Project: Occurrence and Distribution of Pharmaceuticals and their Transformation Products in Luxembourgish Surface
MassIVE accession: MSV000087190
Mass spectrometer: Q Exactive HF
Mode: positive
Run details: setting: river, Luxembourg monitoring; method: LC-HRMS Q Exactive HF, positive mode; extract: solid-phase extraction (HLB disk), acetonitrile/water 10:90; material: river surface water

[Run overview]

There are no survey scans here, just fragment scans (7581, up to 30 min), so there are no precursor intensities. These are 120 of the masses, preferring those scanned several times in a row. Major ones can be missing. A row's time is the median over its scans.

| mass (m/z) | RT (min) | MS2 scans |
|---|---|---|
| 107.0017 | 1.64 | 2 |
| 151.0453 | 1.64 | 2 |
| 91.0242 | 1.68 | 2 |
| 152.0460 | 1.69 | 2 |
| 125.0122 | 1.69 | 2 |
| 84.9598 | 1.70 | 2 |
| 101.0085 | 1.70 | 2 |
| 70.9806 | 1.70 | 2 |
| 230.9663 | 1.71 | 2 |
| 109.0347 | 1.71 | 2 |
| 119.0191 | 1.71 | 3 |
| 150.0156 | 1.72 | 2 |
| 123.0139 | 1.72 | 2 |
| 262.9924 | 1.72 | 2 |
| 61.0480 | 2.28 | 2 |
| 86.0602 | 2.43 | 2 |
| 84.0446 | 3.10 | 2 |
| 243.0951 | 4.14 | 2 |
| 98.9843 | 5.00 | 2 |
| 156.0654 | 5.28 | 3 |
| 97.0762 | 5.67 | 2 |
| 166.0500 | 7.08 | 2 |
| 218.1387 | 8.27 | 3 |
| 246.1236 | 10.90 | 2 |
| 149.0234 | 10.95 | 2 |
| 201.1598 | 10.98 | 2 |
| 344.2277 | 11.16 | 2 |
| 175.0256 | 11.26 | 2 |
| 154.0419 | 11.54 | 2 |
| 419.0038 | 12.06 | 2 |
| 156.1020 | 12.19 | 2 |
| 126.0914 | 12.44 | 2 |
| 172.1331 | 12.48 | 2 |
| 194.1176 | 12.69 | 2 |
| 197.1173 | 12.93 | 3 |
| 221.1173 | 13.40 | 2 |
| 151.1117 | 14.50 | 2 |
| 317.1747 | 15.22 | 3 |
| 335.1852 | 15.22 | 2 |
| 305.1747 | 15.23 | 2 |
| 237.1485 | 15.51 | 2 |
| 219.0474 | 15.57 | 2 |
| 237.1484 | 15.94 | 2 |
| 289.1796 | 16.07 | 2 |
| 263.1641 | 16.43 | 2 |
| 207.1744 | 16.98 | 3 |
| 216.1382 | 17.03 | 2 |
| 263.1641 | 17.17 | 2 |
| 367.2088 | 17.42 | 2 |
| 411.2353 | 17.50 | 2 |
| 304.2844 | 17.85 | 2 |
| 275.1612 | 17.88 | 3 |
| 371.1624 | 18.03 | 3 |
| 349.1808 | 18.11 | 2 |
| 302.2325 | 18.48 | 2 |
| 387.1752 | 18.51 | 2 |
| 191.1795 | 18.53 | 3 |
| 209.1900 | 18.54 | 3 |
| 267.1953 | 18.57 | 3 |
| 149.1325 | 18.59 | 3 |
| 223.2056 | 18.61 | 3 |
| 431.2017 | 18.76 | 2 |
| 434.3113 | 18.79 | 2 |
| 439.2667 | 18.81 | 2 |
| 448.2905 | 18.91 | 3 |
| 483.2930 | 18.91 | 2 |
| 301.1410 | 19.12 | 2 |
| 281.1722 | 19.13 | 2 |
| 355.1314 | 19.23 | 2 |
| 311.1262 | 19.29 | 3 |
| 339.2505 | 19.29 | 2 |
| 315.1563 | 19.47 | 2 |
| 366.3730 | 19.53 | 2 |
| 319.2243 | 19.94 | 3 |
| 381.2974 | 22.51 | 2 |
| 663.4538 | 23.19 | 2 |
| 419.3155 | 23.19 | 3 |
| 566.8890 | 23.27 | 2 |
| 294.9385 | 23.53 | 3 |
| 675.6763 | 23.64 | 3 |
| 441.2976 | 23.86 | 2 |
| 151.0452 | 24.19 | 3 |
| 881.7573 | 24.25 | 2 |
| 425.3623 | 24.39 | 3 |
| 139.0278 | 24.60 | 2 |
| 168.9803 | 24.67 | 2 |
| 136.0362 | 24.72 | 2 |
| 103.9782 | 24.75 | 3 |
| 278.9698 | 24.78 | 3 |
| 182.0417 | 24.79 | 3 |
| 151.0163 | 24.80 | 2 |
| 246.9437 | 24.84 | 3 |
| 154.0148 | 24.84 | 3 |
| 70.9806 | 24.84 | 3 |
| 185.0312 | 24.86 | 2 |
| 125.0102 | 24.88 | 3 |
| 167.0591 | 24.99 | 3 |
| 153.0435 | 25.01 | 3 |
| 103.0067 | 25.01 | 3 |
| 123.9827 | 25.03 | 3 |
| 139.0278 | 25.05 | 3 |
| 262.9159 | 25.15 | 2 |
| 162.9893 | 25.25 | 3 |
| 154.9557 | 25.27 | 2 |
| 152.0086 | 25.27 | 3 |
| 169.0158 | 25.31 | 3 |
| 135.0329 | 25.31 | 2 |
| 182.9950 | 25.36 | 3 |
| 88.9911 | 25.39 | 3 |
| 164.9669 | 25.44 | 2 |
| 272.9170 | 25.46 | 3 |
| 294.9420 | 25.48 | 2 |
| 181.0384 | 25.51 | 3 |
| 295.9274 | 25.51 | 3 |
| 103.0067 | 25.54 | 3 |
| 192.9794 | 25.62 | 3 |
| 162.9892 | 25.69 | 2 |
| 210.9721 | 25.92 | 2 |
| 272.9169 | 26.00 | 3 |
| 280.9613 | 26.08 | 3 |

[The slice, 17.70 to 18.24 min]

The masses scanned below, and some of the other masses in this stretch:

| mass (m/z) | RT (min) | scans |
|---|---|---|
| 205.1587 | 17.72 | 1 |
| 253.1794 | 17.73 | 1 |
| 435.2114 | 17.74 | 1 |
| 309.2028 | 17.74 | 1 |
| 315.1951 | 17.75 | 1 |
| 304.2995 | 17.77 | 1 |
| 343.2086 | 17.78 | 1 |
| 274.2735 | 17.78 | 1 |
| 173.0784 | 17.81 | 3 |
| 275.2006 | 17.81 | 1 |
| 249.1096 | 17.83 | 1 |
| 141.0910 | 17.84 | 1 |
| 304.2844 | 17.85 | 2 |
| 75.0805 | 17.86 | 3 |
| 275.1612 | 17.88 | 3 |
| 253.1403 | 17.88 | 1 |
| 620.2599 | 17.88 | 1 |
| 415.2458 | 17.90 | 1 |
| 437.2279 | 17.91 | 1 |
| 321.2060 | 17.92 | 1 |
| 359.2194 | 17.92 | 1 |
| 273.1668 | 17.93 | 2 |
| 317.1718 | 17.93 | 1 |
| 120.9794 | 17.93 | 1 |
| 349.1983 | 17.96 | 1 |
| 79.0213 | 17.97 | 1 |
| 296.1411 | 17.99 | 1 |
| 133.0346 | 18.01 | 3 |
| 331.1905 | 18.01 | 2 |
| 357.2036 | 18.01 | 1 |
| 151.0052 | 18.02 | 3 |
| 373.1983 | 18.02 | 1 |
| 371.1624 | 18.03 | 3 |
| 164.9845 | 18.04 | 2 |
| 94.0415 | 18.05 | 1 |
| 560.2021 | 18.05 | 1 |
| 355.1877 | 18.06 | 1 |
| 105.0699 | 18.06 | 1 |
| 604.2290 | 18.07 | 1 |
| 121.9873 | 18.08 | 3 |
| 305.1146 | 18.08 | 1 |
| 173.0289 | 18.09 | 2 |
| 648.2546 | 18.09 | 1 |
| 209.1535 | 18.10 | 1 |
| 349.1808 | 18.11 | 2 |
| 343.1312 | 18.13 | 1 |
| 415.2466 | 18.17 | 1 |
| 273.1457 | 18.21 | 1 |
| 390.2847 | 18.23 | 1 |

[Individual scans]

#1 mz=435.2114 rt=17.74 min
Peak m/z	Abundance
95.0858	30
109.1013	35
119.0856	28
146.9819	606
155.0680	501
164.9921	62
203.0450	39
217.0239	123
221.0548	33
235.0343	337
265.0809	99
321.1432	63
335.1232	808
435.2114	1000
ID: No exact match. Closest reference: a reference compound, CCCCOCCOP(=O)(OCCOCCCC)OCCOCCC(C)O ([M+Na]+ 437.2275), shifted by -2.0157 (-H2). That gives C18H37O8P ([M+Na]+). Probably two fewer hydrogens (one more ring or double bond); the site is not known. Treat the relationship as a lead only.
Peak formulas, by exact mass: 146.9819: C2H5NaO4P+; 155.0680: C6H12NaO3+; 164.9921: C2H7NaO5P+; 203.0450: C6H13NaO4P+; 217.0239: C6H11NaO5P+; 221.0548: C6H15NaO5P+; 235.0343: C6H13NaO6P+; 321.1432: C12H27NaO6P+; 335.1232: C12H25NaO7P+; 435.2114: C18H37NaO8P+ (precursor)

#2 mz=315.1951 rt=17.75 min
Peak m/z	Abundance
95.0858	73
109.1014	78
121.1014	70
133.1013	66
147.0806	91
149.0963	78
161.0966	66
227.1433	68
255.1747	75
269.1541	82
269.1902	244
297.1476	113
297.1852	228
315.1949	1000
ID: Composition C20H27O3+; not identified further. Estimated probability 1.00.
Peak formulas, by exact mass: 95.0858: C7H11+; 109.1014: C8H13+; 121.1014: C9H13+; 133.1013: C10H13+; 147.0806: C10H11O+; 149.0963: C10H13O+; 161.0966: C11H13O+; 227.1433: C16H19O+ (loss of C4H8O2); 255.1747: C18H23O+ (loss of C2H4O2); 269.1541: C18H21O2+ (loss of C2H6O); 269.1902: C19H25O+ (loss of CH2O2); 297.1852: C20H25O2+ (loss of H2O); 315.1949: C20H27O3+ (precursor)

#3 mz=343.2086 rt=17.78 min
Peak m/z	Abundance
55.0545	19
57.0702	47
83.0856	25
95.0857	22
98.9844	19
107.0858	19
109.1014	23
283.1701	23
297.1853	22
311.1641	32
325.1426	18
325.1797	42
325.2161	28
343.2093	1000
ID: Ion formula probably C16H32NaO6+. This scan alone may not settle the call. Estimated probability 0.74.
Peak formulas, by exact mass: 55.0545: C4H7+; 57.0702: C4H9+; 83.0856: C6H11+; 95.0857: C7H11+; 107.0858: C8H11+; 109.1014: C8H13+; 343.2093: C16H32NaO6+ (precursor)

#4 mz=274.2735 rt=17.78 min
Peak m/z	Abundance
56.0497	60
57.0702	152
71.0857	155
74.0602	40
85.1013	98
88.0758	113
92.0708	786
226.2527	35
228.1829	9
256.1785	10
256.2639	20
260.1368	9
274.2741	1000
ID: Likely formula C16H35NO2 ([M+H]+, ion C16H36NO2+). Estimated probability 0.76.
Peak formulas, by exact mass: 56.0497: C3H6N+; 57.0702: C4H9+; 71.0857: C5H11+; 74.0602: C3H8NO+; 85.1013: C6H13+; 88.0758: C4H10NO+; 92.0708: C3H10NO2+; 226.2527: C15H32N+ (loss of CH4O2); 274.2741: C16H36NO2+ (precursor)

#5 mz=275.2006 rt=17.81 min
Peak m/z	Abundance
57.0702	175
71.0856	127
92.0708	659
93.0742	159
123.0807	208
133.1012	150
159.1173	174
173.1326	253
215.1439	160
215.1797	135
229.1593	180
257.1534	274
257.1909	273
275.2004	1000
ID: Composition C18H27O2+; not identified further. Estimated probability 1.00.
Peak formulas, by exact mass: 57.0702: C4H9+; 71.0856: C5H11+; 123.0807: C8H11O+; 133.1012: C10H13+; 159.1173: C12H15+; 173.1326: C13H17+; 215.1439: C15H19O+ (loss of C3H8O); 215.1797: C16H23+ (loss of C2H4O2); 229.1593: C16H21O+ (loss of C2H6O); 257.1909: C18H25O+ (loss of H2O); 275.2004: C18H27O2+ (precursor)

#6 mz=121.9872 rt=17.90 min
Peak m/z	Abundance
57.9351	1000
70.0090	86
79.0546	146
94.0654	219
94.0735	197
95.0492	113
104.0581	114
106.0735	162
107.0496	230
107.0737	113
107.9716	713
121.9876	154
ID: Likely inorganic or metal-containing ion. This scan alone may not settle the call. Estimated probability 0.78.

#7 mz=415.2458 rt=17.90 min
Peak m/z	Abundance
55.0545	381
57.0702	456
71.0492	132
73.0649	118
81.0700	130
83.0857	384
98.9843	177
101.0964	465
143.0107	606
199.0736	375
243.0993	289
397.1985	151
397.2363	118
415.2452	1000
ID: Likely formula C18H39O8P ([M+H]+, ion C18H40O8P+). Estimated probability 0.98. Likely class: Organic phosphoric acids and derivatives.
Ranked candidates for C18H39O8P [M+H]+: 24% bis(2-butoxyethyl) 2-(3-hydroxybutoxy)ethyl phosphate, CCCCOCCOP(=O)(OCCOCCCC)OCCOCCC(C)O; 11% bis(2-butoxyethyl) 2-(4-hydroxybutoxy)ethyl phosphate, CCCCOCCOP(=O)(OCCOCCCC)OCCOCCCCO; 4% bis(2-butoxyethyl) 2-(2-hydroxybutoxy)ethyl phosphate, CCCCOCCOP(=O)(OCCOCCCC)OCCOCC(O)CC (in silico); 61% other
Peak formulas, by exact mass: 55.0545: C4H7+; 57.0702: C4H9+; 71.0492: C4H7O+; 73.0649: C4H9O+; 81.0700: C6H9+; 83.0857: C6H11+; 98.9843: H4O4P+; 101.0964: C6H13O+; 143.0107: C2H8O5P+; 199.0736: C6H16O5P+; 243.0993: C8H20O6P+; 397.2363: C18H38O7P+ (loss of H2O); 415.2452: C18H40O8P+ (precursor)

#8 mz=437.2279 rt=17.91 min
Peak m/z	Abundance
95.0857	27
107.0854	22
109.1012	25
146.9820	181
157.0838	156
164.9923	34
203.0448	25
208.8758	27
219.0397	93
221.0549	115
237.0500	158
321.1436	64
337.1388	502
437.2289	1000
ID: Comes out with scan 7, and the two masses fit one molecule, C18H39O8P, as [M+H]+ there and [M+Na]+ here. That would make the ion C18H39NaO8P+.
Ranked candidates for C18H39O8P [M+Na]+: 36% bis(2-butoxyethyl) 2-(4-hydroxybutoxy)ethyl phosphate, CCCCOCCOP(=O)(OCCOCCCC)OCCOCCCCO; 25% bis(2-butoxyethyl) 2-(3-hydroxybutoxy)ethyl phosphate, CCCCOCCOP(=O)(OCCOCCCC)OCCOCCC(C)O; 4% bis(2-butoxyethyl) 2-(2-hydroxybutoxy)ethyl phosphate, CCCCOCCOP(=O)(OCCOCCCC)OCCOCC(O)CC (in silico); 35% other
Peak formulas, by exact mass: 95.0857: C7H11+; 107.0854: C8H11+; 109.1012: C8H13+; 146.9820: C2H5NaO4P+; 157.0838: C6H14NaO3+; 164.9923: C2H7NaO5P+; 203.0448: C6H13NaO4P+; 219.0397: C6H13NaO5P+; 221.0549: C6H15NaO5P+; 237.0500: C6H15NaO6P+; 321.1436: C12H27NaO6P+; 337.1388: C12H27NaO7P+; 437.2289: C18H39NaO8P+ (precursor)

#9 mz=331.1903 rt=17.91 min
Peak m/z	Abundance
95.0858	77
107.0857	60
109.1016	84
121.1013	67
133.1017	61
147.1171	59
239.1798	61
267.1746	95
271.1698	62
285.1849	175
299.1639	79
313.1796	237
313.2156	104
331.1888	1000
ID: Precursor loses H2O to 313.1796, CH4O to 299.1639, CH2O2 to 285.1849, CH2O2 + H2O to 267.1746. Low-mass fragments fit 147.1171 C11H15+, 133.1017 C10H13+, 121.1013 C9H13+, 109.1016 C8H13+, 107.0857 C8H11+, 95.0858 C7H11+.

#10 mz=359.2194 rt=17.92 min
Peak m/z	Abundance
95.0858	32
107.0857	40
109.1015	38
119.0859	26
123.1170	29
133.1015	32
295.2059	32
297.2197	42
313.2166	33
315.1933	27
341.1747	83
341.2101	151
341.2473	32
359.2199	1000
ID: Likely formula C20H32O4 ([M+Na]+, ion C20H32NaO4+). Estimated probability 1.00.
Ranked candidates for C20H32O4 [M+Na]+: 17% PGB1, CCCCCC(O)C=CC1=C(CCCCCCC(=O)O)C(=O)CC1; 5% Dihydroflexibilide, CC1=CCCC(C)(O)C2CC(CCC3(C)OC3CC1)C(C)C(=O)O2; 5% CC1=CCC2C(C)(C)CC(O)CC2(C)C12CCC(C)(CC(=O)O)O2; 3% CC1=CCC2C(C)(C)C(O)CCC2(C)C12CCC(C)(CC(=O)O)O2; 70% other
Peak formulas, by exact mass: 95.0858: C7H11+; 107.0857: C8H11+; 109.1015: C8H13+; 119.0859: C9H11+; 123.1170: C9H15+; 133.1015: C10H13+; 297.2197: C19H30NaO+ (loss of CH2O3); 315.1933: C18H28NaO3+ (loss of C2H4O); 341.2101: C20H30NaO3+ (loss of H2O); 359.2199: C20H32NaO4+ (precursor)

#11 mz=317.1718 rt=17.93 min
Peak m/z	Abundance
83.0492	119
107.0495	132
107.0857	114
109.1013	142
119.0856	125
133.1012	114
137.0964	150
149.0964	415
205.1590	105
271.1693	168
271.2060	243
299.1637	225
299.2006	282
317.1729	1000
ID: Ion formula probably C17H26NaO4+. This scan alone may not settle the call. Estimated probability 0.77.
Peak formulas, by exact mass: 83.0492: C5H7O+; 107.0495: C7H7O+; 107.0857: C8H11+; 109.1013: C8H13+; 119.0856: C9H11+; 133.1012: C10H13+; 137.0964: C9H13O+; 149.0964: C10H13O+; 205.1590: C14H21O+; 299.1637: C17H24NaO3+ (loss of H2O); 317.1729: C17H26NaO4+ (precursor)

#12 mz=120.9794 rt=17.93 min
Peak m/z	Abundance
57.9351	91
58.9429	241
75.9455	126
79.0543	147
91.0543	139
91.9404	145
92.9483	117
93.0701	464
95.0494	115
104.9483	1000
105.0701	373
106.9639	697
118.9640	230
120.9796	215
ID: Likely nickel adduct ion: NiC2H7O2+. Estimated probability 0.88.

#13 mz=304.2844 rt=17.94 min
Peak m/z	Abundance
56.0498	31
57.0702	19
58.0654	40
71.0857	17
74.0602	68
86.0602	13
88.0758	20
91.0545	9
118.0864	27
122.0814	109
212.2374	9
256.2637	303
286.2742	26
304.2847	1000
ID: Composition C17H38NO3+; not identified further. Estimated probability 0.98. Likely class: Organonitrogen compounds.
Peak formulas, by exact mass: 56.0498: C3H6N+; 57.0702: C4H9+; 58.0654: C3H8N+; 71.0857: C5H11+; 74.0602: C3H8NO+; 86.0602: C4H8NO+; 88.0758: C4H10NO+; 118.0864: C5H12NO2+; 122.0814: C4H12NO3+; 256.2637: C16H34NO+ (loss of CH4O2); 286.2742: C17H36NO2+ (loss of H2O); 304.2847: C17H38NO3+ (precursor)

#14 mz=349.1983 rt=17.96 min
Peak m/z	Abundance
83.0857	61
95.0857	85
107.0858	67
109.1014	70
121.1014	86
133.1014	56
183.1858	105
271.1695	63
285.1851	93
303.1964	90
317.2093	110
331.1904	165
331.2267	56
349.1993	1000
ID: Ion formula probably C18H30NaO5+. Estimated probability 0.60.
Peak formulas, by exact mass: 83.0857: C6H11+; 95.0857: C7H11+; 107.0858: C8H11+; 109.1014: C8H13+; 121.1014: C9H13+; 133.1014: C10H13+; 271.1695: C18H23O2+; 349.1993: C18H30NaO5+ (precursor)

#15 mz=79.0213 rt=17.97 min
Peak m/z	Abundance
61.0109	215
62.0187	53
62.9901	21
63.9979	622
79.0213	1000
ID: Dimethyl sulfoxide, C[S+](C)[O-]; C2H6OS, [M+H]+. No standard was run. Estimated probability 0.90.
Ranked candidates for C2H6OS [M+H]+: 90% Dimethyl sulfoxide, C[S+](C)[O-]; 10% other
Peak formulas, by exact mass: 61.0109: C2H5S+ (loss of H2O); 79.0213: C2H7OS+ (precursor)

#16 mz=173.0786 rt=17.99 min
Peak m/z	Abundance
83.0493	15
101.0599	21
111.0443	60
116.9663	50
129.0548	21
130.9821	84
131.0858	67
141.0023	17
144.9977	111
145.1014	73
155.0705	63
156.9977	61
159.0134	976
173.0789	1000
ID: Ion formula probably C6H14NaO4+. Another ion of the same compound would help confirm this.

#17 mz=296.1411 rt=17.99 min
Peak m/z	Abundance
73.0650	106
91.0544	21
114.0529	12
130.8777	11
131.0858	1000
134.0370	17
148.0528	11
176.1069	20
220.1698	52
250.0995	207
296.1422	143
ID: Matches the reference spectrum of Pethoxamid. Formula C16H22ClNO2, ion [M+H]+, structure CCOCCN(C(=O)CCl)C(=C(C)C)c1ccccc1.
Peak formulas, by exact mass: 73.0650: C4H9O+; 91.0544: C7H7+; 131.0858: C10H11+; 134.0370: C5H9ClNO+; 148.0528: C6H11ClNO+; 176.1069: C11H14NO+; 220.1698: C14H22NO+ (loss of C2HClO); 250.0995: C14H17ClNO+ (loss of C2H6O); 296.1422: C16H23ClNO2+ (precursor)

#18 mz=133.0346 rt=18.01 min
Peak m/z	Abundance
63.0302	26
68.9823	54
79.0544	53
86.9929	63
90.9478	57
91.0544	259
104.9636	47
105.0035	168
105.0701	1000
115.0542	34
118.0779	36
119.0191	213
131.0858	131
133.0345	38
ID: Likely magnesium adduct ion: MgC3H9O4+. This scan alone may not settle the call. Estimated probability 0.81.

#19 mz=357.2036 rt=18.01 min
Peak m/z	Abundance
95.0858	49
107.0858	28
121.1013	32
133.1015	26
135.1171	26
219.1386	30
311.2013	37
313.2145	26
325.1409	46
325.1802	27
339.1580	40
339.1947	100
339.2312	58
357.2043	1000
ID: Likely formula C20H30O4 ([M+Na]+, ion C20H30NaO4+). Estimated probability 0.97.
Peak formulas, by exact mass: 95.0858: C7H11+; 107.0858: C8H11+; 121.1013: C9H13+; 133.1015: C10H13+; 135.1171: C10H15+; 219.1386: C14H19O2+; 313.2145: C19H30NaO2+ (loss of CO2); 339.1947: C20H28NaO3+ (loss of H2O); 357.2043: C20H30NaO4+ (precursor)

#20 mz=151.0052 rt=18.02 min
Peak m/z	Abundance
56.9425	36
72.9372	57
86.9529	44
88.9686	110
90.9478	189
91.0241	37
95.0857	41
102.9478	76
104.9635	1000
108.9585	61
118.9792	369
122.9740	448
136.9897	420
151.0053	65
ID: Likely inorganic or metal-containing ion. Estimated probability 0.80.

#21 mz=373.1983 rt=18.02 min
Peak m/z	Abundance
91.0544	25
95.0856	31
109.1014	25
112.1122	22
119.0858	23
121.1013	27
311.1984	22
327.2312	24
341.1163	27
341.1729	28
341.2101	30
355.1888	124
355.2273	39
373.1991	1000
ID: Ion formula probably C20H30NaO5+. Estimated probability 0.83.
Peak formulas, by exact mass: 91.0544: C7H7+; 95.0856: C7H11+; 109.1014: C8H13+; 119.0858: C9H11+; 121.1013: C9H13+; 311.1984: C19H28NaO2+ (loss of CH2O3); 341.1729: C19H26NaO4+ (loss of CH4O); 355.1888: C20H28NaO4+ (loss of H2O); 373.1991: C20H30NaO5+ (precursor)

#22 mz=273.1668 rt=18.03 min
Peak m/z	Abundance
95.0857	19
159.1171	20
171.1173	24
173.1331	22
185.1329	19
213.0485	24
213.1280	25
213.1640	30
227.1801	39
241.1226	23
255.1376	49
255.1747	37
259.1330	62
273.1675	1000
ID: Low-mass fragments fit 173.1331 C13H17+, 171.1173 C13H15+, 159.1171 C12H15+, 95.0857 C7H11+.

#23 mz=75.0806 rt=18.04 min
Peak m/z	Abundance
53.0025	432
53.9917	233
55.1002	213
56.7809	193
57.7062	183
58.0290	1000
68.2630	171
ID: Likely formula C4H10O ([M+H]+, ion C4H11O+).

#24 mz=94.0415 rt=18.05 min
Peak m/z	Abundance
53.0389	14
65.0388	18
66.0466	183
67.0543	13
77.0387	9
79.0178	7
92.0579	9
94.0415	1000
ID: Precursor loses CO to 66.0466. Low-mass fragments fit 65.0388 C5H5+, 53.0389 C4H5+.

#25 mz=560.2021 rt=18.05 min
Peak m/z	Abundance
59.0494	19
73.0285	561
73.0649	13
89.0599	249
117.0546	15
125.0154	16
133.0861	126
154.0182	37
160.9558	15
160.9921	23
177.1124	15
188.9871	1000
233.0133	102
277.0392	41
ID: Candidate ion formulas, none certain: C21H40NO12P2+ 0.45. Low-mass fragments fit 133.0861 C6H13O3+, 89.0599 C4H9O2+, 73.0285 C3H5O2+. Often a marker: 89.0599 (polyethylene glycol unit); isomers are possible.

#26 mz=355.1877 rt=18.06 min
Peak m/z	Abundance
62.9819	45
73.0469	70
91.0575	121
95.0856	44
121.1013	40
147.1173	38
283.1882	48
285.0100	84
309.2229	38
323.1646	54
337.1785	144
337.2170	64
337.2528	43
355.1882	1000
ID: Likely formula C20H28O4 ([M+Na]+, ion C20H28NaO4+). Estimated probability 0.82.
Ranked candidates for C20H28O4 [M+Na]+: 14% CC(C)(O)c1ccc2c(c1)C(O)CC1C(C)(C(=O)O)CCCC21C; 86% other
Peak formulas, by exact mass: 95.0856: C7H11+; 121.1013: C9H13+; 147.1173: C11H15+; 337.1785: C20H26NaO3+ (loss of H2O); 355.1882: C20H28NaO4+ (precursor)

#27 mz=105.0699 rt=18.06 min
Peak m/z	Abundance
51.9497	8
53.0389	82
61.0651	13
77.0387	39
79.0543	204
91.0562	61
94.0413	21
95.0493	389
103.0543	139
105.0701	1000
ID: Composition C8H9+; not identified further.

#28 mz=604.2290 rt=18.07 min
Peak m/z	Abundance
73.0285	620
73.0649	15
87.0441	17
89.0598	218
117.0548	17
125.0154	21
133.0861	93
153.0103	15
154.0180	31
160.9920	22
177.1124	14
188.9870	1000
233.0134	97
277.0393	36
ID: Candidate ion formulas, none certain: C23H44NO13P2+ 0.32. Low-mass fragments fit 133.0861 C6H13O3+, 89.0598 C4H9O2+, 73.0285 C3H5O2+. Often a marker: 89.0598 (polyethylene glycol unit); isomers are possible.

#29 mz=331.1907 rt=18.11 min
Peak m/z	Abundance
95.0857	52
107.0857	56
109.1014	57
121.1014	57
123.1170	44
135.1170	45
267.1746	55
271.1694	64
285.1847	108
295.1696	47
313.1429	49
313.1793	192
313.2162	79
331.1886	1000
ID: Precursor loses 2 H2O to 295.1696, CH2O2 to 285.1847, C2H4O2 to 271.1694, CH2O2 + H2O to 267.1746. Low-mass fragments fit 135.1170 C10H15+, 123.1170 C9H15+, 121.1014 C9H13+, 109.1014 C8H13+, 107.0857 C8H11+, 95.0857 C7H11+.

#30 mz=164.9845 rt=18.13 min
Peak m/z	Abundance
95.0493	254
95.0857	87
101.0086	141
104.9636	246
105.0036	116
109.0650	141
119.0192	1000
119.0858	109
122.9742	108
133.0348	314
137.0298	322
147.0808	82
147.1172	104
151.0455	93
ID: Precursor loses C2H2O to 122.9742, C2H4O2 to 104.9636.

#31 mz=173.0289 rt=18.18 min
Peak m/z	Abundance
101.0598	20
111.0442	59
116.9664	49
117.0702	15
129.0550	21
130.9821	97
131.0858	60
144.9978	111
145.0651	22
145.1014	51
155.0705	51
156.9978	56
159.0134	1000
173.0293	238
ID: Precursor loses C2H4 to 144.9978. Low-mass fragments fit 111.0442 C6H7O2+.

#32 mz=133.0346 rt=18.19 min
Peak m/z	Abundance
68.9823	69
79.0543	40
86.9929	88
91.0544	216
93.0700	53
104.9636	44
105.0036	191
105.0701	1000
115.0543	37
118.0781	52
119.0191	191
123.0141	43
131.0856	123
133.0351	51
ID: Likely magnesium adduct ion: MgC3H9O4+. This scan alone may not settle the call. Estimated probability 0.81.

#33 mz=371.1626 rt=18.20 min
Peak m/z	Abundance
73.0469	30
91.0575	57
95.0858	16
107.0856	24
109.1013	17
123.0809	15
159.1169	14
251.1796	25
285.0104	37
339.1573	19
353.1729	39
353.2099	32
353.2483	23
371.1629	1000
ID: Appears at about the same time as scan 26, and the two masses fit one molecule, C20H28O4, as [M+Na]+ there and [M+K]+ here. Going by this scan only: Low-mass fragments fit 159.1169 C12H15+, 123.0809 C8H11O+, 109.1013 C8H13+, 107.0856 C8H11+, 95.0858 C7H11+.

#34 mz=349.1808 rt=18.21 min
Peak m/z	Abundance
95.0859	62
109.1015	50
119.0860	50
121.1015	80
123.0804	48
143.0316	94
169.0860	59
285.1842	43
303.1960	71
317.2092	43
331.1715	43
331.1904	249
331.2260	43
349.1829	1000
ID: Precursor loses H2O to 331.1715. Low-mass fragments fit 121.1015 C9H13+, 119.0860 C9H11+, 109.1015 C8H13+, 95.0859 C7H11+.

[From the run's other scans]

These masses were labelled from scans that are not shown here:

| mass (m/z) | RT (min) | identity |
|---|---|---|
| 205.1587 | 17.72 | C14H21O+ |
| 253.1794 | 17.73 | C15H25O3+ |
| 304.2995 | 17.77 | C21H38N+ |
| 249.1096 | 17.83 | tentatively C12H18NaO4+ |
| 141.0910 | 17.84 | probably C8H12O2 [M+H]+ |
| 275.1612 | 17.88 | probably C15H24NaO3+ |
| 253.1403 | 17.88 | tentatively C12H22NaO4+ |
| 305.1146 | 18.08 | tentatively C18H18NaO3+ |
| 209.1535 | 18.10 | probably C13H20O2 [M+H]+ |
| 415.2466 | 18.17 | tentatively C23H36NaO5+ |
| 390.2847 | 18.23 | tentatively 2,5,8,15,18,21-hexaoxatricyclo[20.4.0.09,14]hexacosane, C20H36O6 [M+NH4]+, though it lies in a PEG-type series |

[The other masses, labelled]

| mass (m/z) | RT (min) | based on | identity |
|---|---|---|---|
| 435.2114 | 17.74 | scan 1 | probably C18H37O8P [M+Na]+ |
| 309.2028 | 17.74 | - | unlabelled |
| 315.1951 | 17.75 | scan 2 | C20H27O3+ |
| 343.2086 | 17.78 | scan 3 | tentatively C16H32NaO6+ |
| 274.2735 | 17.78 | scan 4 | probably C16H35NO2 [M+H]+ |
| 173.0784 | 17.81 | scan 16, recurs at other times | tentatively C6H14NaO4+ (perhaps background, or a peak's tail) |
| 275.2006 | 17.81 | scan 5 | C18H27O2+ |
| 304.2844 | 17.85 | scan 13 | C17H38NO3+ |
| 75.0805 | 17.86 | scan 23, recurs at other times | probably C4H10O [M+H]+ (perhaps background, or a peak's tail) |
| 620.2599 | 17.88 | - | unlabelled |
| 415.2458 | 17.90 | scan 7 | probably C18H39O8P [M+H]+ |
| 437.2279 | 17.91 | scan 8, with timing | probably [M+Na]+ of the molecule that gives 415.2458 (C18H39O8P) |
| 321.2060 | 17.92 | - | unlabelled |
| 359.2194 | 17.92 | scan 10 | probably C20H32O4 [M+Na]+ |
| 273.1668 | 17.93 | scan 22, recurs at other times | unlabelled (perhaps background, or a peak's tail) |
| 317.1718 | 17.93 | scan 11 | tentatively C17H26NaO4+ |
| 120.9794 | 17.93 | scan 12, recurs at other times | probably a nickel adduct ion (perhaps background, or a peak's tail) |
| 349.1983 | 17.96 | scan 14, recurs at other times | tentatively C18H30NaO5+ (perhaps background, or a peak's tail) |
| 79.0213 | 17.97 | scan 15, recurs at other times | Dimethyl sulfoxide, C2H6OS [M+H]+, usually a lab contaminant (perhaps background, or a peak's tail) |
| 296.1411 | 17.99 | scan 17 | putatively Pethoxamid, C16H22ClNO2 [M+H]+ |
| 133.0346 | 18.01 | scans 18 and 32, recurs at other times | probably a magnesium adduct ion (perhaps background, or a peak's tail) |
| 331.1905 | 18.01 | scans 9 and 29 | unlabelled |
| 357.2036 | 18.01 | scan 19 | probably C20H30O4 [M+Na]+ |
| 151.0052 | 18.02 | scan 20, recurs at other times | probably an inorganic or metal-containing ion (perhaps background, or a peak's tail) |
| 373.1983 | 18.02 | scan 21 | tentatively C20H30NaO5+ |
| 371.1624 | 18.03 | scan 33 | unlabelled |
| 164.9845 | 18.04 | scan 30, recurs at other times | unlabelled (perhaps background, or a peak's tail) |
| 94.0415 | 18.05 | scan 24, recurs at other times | unlabelled (perhaps background, or a peak's tail) |
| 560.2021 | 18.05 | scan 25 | unlabelled |
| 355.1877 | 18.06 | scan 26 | probably C20H28O4 [M+Na]+ |
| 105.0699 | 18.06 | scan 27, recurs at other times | probably C8H9+ (perhaps background, or a peak's tail) |
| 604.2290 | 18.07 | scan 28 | unlabelled |
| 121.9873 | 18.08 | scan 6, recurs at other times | probably an inorganic or metal-containing ion (perhaps background, or a peak's tail) |
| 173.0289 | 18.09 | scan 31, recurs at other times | unlabelled (perhaps background, or a peak's tail) |
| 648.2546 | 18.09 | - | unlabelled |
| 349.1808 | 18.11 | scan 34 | unlabelled |
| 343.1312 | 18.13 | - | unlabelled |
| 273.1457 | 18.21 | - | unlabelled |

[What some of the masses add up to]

- At 17.90 min, 2 masses probably come from one molecule, C18H39O8P: 415.2458 [M+H]+ and 437.2279 [M+Na]+.